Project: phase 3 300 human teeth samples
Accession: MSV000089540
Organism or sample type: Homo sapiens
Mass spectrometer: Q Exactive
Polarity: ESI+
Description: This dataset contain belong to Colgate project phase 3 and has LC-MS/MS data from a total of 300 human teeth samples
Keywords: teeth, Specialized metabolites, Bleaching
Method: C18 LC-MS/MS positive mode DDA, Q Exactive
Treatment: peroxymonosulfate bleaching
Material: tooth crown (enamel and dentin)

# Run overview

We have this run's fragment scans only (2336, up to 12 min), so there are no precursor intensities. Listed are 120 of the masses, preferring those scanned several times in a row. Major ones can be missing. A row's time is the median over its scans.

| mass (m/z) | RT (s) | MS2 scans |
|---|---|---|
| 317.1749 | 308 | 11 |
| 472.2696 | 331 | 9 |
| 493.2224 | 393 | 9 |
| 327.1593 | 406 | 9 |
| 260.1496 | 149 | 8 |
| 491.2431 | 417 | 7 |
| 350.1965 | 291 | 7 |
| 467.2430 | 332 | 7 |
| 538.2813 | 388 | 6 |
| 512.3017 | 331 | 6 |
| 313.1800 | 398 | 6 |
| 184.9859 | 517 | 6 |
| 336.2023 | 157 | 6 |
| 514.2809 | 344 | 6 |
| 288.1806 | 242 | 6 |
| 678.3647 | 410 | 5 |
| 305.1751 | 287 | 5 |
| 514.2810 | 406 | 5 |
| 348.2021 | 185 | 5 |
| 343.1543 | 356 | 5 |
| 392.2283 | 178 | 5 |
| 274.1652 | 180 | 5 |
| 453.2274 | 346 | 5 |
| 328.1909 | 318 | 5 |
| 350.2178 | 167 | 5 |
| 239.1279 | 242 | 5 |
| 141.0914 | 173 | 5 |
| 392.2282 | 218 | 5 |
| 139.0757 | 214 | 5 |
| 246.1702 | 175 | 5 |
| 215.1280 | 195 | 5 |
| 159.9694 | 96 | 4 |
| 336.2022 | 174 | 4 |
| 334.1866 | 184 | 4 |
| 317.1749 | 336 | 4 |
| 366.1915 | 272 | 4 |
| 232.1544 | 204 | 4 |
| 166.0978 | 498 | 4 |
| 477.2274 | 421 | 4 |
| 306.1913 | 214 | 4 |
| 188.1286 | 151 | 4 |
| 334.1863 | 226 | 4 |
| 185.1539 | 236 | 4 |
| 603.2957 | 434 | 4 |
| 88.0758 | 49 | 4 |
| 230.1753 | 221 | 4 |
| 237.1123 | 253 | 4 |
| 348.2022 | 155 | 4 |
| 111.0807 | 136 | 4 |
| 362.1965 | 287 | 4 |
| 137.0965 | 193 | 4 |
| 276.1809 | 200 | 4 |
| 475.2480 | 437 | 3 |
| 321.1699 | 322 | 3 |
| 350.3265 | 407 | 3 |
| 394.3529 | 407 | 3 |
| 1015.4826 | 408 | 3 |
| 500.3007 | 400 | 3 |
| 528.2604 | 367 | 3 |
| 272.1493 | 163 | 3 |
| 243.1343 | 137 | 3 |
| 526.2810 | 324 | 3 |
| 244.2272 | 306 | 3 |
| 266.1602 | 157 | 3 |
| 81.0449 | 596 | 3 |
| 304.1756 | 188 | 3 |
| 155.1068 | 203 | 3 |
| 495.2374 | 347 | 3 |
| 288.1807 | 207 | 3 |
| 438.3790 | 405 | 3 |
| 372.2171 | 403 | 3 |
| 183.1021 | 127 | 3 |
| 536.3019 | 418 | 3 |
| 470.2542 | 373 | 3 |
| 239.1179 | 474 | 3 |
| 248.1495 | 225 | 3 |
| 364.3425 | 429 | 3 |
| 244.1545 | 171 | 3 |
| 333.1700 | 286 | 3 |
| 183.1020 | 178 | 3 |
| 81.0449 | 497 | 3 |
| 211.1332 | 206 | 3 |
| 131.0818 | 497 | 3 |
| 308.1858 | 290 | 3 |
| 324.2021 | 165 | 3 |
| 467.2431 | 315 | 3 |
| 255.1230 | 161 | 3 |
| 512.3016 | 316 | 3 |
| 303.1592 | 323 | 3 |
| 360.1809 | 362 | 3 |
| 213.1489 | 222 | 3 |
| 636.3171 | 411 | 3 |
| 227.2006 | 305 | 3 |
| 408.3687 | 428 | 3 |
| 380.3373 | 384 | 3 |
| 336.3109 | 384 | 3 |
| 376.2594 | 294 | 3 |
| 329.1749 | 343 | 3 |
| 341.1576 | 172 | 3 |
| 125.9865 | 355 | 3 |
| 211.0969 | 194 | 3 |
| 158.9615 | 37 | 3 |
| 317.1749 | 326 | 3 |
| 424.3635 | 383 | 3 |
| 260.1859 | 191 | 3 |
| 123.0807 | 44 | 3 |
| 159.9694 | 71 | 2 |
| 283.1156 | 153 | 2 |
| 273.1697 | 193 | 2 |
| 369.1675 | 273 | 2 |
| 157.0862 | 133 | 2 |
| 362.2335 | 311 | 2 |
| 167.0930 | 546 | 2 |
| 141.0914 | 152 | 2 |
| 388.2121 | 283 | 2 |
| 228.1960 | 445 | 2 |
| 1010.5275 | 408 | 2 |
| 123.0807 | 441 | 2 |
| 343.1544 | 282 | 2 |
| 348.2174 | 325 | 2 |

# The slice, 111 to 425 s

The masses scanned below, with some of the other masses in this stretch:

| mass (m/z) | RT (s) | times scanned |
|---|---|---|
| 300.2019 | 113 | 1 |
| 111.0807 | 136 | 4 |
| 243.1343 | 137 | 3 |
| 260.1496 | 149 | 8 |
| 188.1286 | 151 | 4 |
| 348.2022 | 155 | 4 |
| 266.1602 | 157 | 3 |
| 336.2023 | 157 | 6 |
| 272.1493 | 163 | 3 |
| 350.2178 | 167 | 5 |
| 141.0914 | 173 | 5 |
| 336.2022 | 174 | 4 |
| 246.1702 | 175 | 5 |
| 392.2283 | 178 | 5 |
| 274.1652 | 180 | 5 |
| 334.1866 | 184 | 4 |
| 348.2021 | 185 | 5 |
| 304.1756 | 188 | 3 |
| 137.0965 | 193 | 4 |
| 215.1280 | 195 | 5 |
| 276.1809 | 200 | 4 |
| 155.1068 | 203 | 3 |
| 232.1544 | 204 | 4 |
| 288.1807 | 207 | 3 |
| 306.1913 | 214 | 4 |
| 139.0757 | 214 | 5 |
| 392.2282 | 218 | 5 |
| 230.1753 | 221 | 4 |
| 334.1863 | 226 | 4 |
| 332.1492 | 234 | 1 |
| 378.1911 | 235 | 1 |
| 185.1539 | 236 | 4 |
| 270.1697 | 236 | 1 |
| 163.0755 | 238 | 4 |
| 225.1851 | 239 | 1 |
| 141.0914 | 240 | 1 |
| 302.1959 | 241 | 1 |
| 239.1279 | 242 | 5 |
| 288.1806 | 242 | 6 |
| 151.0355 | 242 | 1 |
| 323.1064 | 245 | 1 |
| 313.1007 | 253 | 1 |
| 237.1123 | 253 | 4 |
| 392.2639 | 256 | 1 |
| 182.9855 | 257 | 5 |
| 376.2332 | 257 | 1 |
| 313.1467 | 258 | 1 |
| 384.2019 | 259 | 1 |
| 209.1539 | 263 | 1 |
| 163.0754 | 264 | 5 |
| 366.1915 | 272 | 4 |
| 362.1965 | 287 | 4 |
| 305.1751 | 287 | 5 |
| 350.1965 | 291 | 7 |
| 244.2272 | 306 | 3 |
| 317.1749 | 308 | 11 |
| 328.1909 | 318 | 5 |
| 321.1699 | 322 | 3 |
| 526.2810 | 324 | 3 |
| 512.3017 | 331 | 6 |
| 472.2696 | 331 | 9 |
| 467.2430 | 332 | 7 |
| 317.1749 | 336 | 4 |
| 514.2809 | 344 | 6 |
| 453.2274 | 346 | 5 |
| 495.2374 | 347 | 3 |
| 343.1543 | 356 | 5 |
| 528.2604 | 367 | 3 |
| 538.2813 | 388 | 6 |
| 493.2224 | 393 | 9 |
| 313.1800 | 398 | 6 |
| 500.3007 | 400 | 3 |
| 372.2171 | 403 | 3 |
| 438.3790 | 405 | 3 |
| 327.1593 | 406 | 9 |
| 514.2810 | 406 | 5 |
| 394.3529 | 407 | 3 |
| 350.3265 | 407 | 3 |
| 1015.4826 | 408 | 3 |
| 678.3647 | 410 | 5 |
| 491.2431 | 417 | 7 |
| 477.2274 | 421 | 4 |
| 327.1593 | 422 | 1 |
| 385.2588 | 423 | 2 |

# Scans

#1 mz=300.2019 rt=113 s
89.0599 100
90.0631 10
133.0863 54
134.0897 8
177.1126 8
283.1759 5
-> Assigned product ions: 133.0863 C6H13O3+, 89.0599 C4H9O2+. Tentative: Hexaethylene glycol (C12H26O7, [M+NH4]+), OCCOCCOCCOCCOCCOCCO, or a close isomer.

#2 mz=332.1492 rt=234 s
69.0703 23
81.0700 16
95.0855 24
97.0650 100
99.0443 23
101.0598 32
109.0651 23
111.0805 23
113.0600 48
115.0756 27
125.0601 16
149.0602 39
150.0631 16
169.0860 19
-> Peaks explained: 149.0602 C9H9O2+, 113.0600 C6H9O2+, 97.0650 C6H9O+. Tentative composition C18H22NO5+.

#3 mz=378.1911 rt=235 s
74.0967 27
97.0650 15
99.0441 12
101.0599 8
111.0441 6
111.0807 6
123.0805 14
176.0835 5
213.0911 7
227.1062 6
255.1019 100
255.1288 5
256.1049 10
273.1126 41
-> Tentative composition C20H28NO6+.

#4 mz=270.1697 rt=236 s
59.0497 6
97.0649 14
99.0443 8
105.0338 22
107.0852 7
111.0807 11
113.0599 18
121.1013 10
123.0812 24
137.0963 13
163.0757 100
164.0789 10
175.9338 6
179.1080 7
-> Peaks explained: 113.0599 C6H9O2+, 105.0338 C7H5O+. Tentative composition C14H24NO4+.

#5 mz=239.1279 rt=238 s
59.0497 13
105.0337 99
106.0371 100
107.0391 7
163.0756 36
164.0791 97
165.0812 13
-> Assigned product ions: 163.0756 C10H11O2+, 105.0337 C7H5O+. Ion C13H19O4+, likely [M+H]+ of C13H18O4; structure open. Much of the strong signal is not assigned to this ion.

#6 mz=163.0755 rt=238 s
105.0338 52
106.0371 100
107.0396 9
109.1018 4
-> Composition C10H11O2+; not identified further. May be an in-source fragment. Much of the strong signal is not assigned to this ion.

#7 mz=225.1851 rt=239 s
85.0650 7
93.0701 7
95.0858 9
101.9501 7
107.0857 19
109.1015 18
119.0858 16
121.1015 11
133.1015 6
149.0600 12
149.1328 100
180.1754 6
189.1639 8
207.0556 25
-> Ion C14H25O2+, likely [M+H]+ of C14H24O2; structure open.

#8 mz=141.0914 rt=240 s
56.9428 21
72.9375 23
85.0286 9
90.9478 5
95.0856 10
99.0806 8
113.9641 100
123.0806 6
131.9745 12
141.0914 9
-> Precursor loses CH2O2 to 95.0856. Ion C8H13O2+, likely [M+H]+ of C8H12O2; structure open. Much of the strong signal is not assigned to this ion.

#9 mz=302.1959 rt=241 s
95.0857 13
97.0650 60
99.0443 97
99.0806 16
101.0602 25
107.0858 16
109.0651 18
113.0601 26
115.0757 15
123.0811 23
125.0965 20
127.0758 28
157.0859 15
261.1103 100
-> Fragment formulas: 127.0758 C7H11O2+, 99.0443 C5H7O2+, 97.0650 C6H9O+. Ion C15H28NO5+, likely [M+NH4]+ of C15H24O5; structure open.

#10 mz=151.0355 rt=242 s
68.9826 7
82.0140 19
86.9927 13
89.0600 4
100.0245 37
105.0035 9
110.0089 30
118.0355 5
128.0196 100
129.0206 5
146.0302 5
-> Likely magnesium adduct ion: MgC5H7N2O2+.

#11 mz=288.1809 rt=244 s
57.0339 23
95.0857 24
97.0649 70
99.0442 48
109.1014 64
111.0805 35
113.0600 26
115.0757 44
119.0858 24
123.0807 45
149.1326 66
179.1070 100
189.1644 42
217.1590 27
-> Tentative composition C14H26NO5+.

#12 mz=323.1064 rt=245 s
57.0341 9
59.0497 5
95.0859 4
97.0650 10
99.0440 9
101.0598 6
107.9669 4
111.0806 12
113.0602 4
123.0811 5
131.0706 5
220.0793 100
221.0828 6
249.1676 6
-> Tentative composition C15H19N2O4S+. This spectrum alone may not be enough to confirm it.
Chance of each structure for C15H18N2O4S [M+H]+: CN(C)c1cccc2c(S(=O)(=O)N(C)CC(=O)O)cccc12 0.25; CC(NS(=O)(=O)c1cccc2c(N(C)C)cccc12)C(=O)O 0.12; none of these 0.63

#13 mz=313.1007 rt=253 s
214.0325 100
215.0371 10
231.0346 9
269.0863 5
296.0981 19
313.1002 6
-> Tentative composition C17H17N2O2S+.

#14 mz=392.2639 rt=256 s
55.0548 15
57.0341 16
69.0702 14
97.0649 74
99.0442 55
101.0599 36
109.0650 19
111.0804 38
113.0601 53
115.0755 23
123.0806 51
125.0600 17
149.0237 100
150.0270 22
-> Ion C19H38NO7+, likely [M+NH4]+ of C19H34O7; structure open.

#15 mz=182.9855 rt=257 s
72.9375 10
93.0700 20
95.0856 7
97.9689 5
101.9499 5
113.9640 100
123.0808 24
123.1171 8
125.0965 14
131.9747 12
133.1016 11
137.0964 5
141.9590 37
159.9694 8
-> Likely iron adduct ion: FeC5H7N2O2+.

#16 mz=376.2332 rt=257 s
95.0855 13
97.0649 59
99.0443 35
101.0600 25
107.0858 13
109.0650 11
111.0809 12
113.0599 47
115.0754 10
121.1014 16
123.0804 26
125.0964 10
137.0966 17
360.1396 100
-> Ion C18H34NO7+, likely [M+NH4]+ of C18H30O7; structure open.

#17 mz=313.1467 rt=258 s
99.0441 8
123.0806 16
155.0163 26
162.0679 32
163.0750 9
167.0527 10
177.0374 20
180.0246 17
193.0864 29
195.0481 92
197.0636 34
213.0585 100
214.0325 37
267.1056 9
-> By mass alone: 99.0441 C5H7O2+.

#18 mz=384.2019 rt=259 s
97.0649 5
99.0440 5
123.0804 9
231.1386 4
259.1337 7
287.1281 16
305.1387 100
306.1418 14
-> Tentative composition C19H30NO7+. This scan alone may not settle the call.

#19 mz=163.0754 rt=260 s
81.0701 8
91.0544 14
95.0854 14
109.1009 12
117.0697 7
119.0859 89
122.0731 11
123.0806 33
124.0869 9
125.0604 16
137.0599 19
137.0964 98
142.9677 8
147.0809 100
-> Precursor loses CO2 to 119.0859. Composition C10H11O2+; not identified further.

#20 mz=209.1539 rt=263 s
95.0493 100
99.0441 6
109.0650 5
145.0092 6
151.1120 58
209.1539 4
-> Fragment formulas: 151.1120 C10H15O+, 95.0493 C6H7O+. Ion C13H21O2+, likely [M+H]+ of C13H20O2; structure open.

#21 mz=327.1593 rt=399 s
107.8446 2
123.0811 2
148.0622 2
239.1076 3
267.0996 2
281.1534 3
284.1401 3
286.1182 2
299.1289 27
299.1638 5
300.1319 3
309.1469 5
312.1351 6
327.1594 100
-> Ion C20H23O4+, likely [M+H]+ of C20H22O4; structure open.
Chance of each structure for C20H22O4 [M+H]+: Uncinatone, CC1=C(C)C2=CC(=O)c3c(O)c4c(c(O)c3C2(C)CC1)OC(C)C4 0.11; none of these 0.89

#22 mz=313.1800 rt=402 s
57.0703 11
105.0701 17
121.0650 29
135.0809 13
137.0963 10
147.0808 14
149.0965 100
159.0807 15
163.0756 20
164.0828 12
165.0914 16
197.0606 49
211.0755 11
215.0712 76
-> Composition C20H25O3+; not identified further.

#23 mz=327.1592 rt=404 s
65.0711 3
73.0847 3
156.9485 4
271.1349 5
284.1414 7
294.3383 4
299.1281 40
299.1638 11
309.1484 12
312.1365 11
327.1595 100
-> Composition C20H23O4+; not identified further.

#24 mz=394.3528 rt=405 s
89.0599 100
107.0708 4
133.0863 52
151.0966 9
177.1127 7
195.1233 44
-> Ion C21H48NO5+, likely [M+NH4]+ of C21H44O5; structure open. Class: Organooxygen compounds.
Chance of each structure for C21H44O5 [M+NH4]+: 2-[2-[2-(2-tridecoxyethoxy)ethoxy]ethoxy]ethanol, CCCCCCCCCCCCCOCCOCCOCCOCCO 0.13; 2-[2-[2-(2-tridecan-7-yloxyethoxy)ethoxy]ethoxy]ethanol, CCCCCCC(CCCCCC)OCCOCCOCCOCCO 0.06; CCCCCCCCCCCC(C)OCCOCCOCCOCCO (in silico) 0.04; none of these 0.77

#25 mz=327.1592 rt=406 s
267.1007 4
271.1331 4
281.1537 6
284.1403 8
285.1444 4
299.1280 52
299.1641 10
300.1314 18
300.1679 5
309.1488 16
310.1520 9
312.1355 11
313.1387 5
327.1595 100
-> Ion C20H23O4+, likely [M+H]+ of C20H22O4; structure open.

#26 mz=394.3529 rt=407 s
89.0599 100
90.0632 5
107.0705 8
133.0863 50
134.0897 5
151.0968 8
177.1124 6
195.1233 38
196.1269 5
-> Ion C21H48NO5+, likely [M+NH4]+ of C21H44O5; structure open.
Chance of each structure for C21H44O5 [M+NH4]+: 2-[2-[2-(2-tridecoxyethoxy)ethoxy]ethoxy]ethanol, CCCCCCCCCCCCCOCCOCCOCCOCCO 0.13; 2-[2-[2-(2-tridecan-7-yloxyethoxy)ethoxy]ethoxy]ethanol, CCCCCCC(CCCCCC)OCCOCCOCCOCCO 0.06; CCCCCCCCCCCC(C)OCCOCCOCCOCCO (in silico) 0.04; none of these 0.77

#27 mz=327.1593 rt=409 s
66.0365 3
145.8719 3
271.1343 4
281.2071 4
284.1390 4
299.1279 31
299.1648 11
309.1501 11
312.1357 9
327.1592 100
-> Peaks explained: 309.1501 C20H21O3+, 299.1648 C19H23O3+, 299.1279 C18H19O4+, 271.1343 C17H19O3+. Composition C20H23O4+; not identified further.

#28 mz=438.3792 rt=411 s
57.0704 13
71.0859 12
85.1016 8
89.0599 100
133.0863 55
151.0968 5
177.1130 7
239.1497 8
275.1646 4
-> Ion C23H52NO6+, likely [M+NH4]+ of C23H48O6; structure open. Class: Organooxygen compounds.

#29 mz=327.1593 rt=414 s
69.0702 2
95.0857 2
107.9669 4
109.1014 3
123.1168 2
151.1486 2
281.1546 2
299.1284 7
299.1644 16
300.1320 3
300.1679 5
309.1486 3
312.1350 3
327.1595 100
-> Assigned product ions: 299.1644 C19H23O3+, 299.1284 C18H19O4+. Composition C20H23O4+; not identified further.

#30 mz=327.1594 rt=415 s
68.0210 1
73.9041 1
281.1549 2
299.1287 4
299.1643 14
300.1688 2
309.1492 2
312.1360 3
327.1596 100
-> Composition C20H23O4+; not identified further.

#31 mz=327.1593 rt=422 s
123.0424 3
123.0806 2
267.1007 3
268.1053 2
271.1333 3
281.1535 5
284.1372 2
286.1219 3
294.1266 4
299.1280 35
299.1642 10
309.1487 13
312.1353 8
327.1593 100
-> Composition C20H23O4+; not identified further.

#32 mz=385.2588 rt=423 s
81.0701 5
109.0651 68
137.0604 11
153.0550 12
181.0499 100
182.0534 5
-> Ion C21H37O6+, likely [M+H]+ of C21H36O6; structure open.
Chance of each structure for C21H36O6 [M+H]+: tributyl cyclohexane-1,2,3-tricarboxylate, CCCCOC(=O)C1CCCC(C(=O)OCCCC)C1C(=O)OCCCC 0.22; tributyl cyclohexane-1,2,4-tricarboxylate, CCCCOC(=O)C1CCC(C(=O)OCCCC)C(C(=O)OCCCC)C1 0.15; tris(2-methylpropyl) cyclohexane-1,2,3-tricarboxylate, CC(C)COC(=O)C1CCCC(C(=O)OCC(C)C)C1C(=O)OCC(C)C 0.09; tributyl cyclohexane-1,3,5-tricarboxylate, CCCCOC(=O)C1CC(C(=O)OCCCC)CC(C(=O)OCCCC)C1 0.06; tris(2-methylpropyl) cyclohexane-1,2,4-tricarboxylate, CC(C)COC(=O)C1CCC(C(=O)OCC(C)C)C(C(=O)OCC(C)C)C1 0.06; none of these 0.42

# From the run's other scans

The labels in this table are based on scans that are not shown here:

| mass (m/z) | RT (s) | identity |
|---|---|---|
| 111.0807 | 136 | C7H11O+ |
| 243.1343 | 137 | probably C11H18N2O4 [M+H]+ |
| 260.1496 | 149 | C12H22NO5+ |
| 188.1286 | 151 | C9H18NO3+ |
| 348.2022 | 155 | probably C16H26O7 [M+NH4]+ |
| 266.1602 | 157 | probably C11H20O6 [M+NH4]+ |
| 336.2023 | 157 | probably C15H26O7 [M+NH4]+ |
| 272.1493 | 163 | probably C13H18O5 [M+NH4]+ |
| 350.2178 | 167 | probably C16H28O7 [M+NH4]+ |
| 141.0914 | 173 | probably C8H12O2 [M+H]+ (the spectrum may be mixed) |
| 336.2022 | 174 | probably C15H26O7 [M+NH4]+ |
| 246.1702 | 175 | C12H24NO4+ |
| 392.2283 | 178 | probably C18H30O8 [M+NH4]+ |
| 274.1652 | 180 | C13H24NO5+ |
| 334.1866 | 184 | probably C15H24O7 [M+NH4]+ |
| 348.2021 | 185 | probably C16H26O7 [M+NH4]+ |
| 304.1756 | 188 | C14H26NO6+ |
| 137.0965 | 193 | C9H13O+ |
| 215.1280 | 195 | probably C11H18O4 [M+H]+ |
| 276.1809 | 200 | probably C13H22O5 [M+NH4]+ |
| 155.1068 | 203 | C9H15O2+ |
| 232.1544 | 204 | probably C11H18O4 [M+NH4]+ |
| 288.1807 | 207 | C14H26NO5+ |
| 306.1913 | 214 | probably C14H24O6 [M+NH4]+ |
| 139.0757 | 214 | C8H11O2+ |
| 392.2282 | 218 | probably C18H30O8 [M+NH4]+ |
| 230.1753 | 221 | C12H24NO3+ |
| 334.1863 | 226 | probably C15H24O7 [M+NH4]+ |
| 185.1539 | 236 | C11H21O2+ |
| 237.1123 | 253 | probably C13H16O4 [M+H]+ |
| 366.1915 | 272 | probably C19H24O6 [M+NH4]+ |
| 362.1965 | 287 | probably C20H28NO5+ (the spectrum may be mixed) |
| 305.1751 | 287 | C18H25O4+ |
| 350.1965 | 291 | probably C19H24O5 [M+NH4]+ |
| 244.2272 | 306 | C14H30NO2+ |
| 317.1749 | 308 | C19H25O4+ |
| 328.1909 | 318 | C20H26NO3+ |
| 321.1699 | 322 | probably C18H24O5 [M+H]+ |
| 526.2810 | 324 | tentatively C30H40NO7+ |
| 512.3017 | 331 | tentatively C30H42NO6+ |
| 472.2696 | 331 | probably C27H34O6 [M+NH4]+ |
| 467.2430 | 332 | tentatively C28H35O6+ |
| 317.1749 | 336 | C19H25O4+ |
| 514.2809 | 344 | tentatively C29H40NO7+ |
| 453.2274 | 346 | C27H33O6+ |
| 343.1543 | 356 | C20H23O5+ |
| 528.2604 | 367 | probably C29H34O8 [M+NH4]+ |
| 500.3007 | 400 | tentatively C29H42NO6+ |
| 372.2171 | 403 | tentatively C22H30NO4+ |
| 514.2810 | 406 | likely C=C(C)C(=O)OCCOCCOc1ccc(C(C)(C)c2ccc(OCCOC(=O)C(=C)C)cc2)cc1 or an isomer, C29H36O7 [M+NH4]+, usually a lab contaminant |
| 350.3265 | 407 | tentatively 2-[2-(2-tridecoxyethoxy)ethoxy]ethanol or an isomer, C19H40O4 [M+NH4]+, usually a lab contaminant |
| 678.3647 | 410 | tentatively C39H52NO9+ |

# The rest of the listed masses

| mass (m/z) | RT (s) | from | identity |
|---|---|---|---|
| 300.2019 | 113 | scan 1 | tentatively Hexaethylene glycol or an isomer, C12H26O7 [M+NH4]+, usually a lab contaminant |
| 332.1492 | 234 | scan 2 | tentatively C18H22NO5+ |
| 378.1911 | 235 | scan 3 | tentatively C20H28NO6+ |
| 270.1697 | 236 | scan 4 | tentatively C14H24NO4+ |
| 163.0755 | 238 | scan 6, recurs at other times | probably C10H11O2+ (the spectrum may be mixed) (perhaps background, or a peak's tail) |
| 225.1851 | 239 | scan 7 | probably C14H24O2 [M+H]+ |
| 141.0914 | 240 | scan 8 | probably C8H12O2 [M+H]+ (the spectrum may be mixed) |
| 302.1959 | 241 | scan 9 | probably C15H24O5 [M+NH4]+ |
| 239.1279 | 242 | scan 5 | probably C13H18O4 [M+H]+ (the spectrum may be mixed) |
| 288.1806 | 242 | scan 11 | tentatively C14H26NO5+ |
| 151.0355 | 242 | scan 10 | probably a magnesium adduct ion |
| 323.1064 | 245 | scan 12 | tentatively C15H19N2O4S+ |
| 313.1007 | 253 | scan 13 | tentatively C17H17N2O2S+ |
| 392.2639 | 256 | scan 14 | probably C19H34O7 [M+NH4]+ |
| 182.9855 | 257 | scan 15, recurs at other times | probably an iron adduct ion (perhaps background, or a peak's tail) |
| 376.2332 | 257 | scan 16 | probably C18H30O7 [M+NH4]+ |
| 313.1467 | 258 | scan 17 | unlabelled |
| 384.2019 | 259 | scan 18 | tentatively C19H30NO7+ |
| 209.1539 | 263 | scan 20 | probably C13H20O2 [M+H]+ |
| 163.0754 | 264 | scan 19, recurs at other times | probably C10H11O2+ (perhaps background, or a peak's tail) |
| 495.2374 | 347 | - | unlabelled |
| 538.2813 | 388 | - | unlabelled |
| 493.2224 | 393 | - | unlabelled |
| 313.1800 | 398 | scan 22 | C20H25O3+ |
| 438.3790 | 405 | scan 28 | probably C23H48O6 [M+NH4]+ |
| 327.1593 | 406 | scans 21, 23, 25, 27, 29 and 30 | probably C20H22O4 [M+H]+ |
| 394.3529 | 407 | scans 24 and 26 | probably C21H44O5 [M+NH4]+ |
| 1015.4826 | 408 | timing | probably [2M+Na]+ of the molecule that gives 514.2810 (C29H36O7), usually a lab contaminant |
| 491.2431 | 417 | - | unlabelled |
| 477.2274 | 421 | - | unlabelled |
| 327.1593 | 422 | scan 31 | C20H23O4+ |
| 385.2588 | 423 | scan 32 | probably C21H36O6 [M+H]+ |

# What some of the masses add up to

- At 406 s, 2 masses probably come from one molecule, likely C=C(C)C(=O)OCCOCCOc1ccc(C(C)(C)c2ccc(OCCOC(=O)C(=C)C)cc2)cc1 or an isomer (C29H36O7), usually a lab contaminant: 514.2810 [M+NH4]+ and 1015.4826 [2M+Na]+.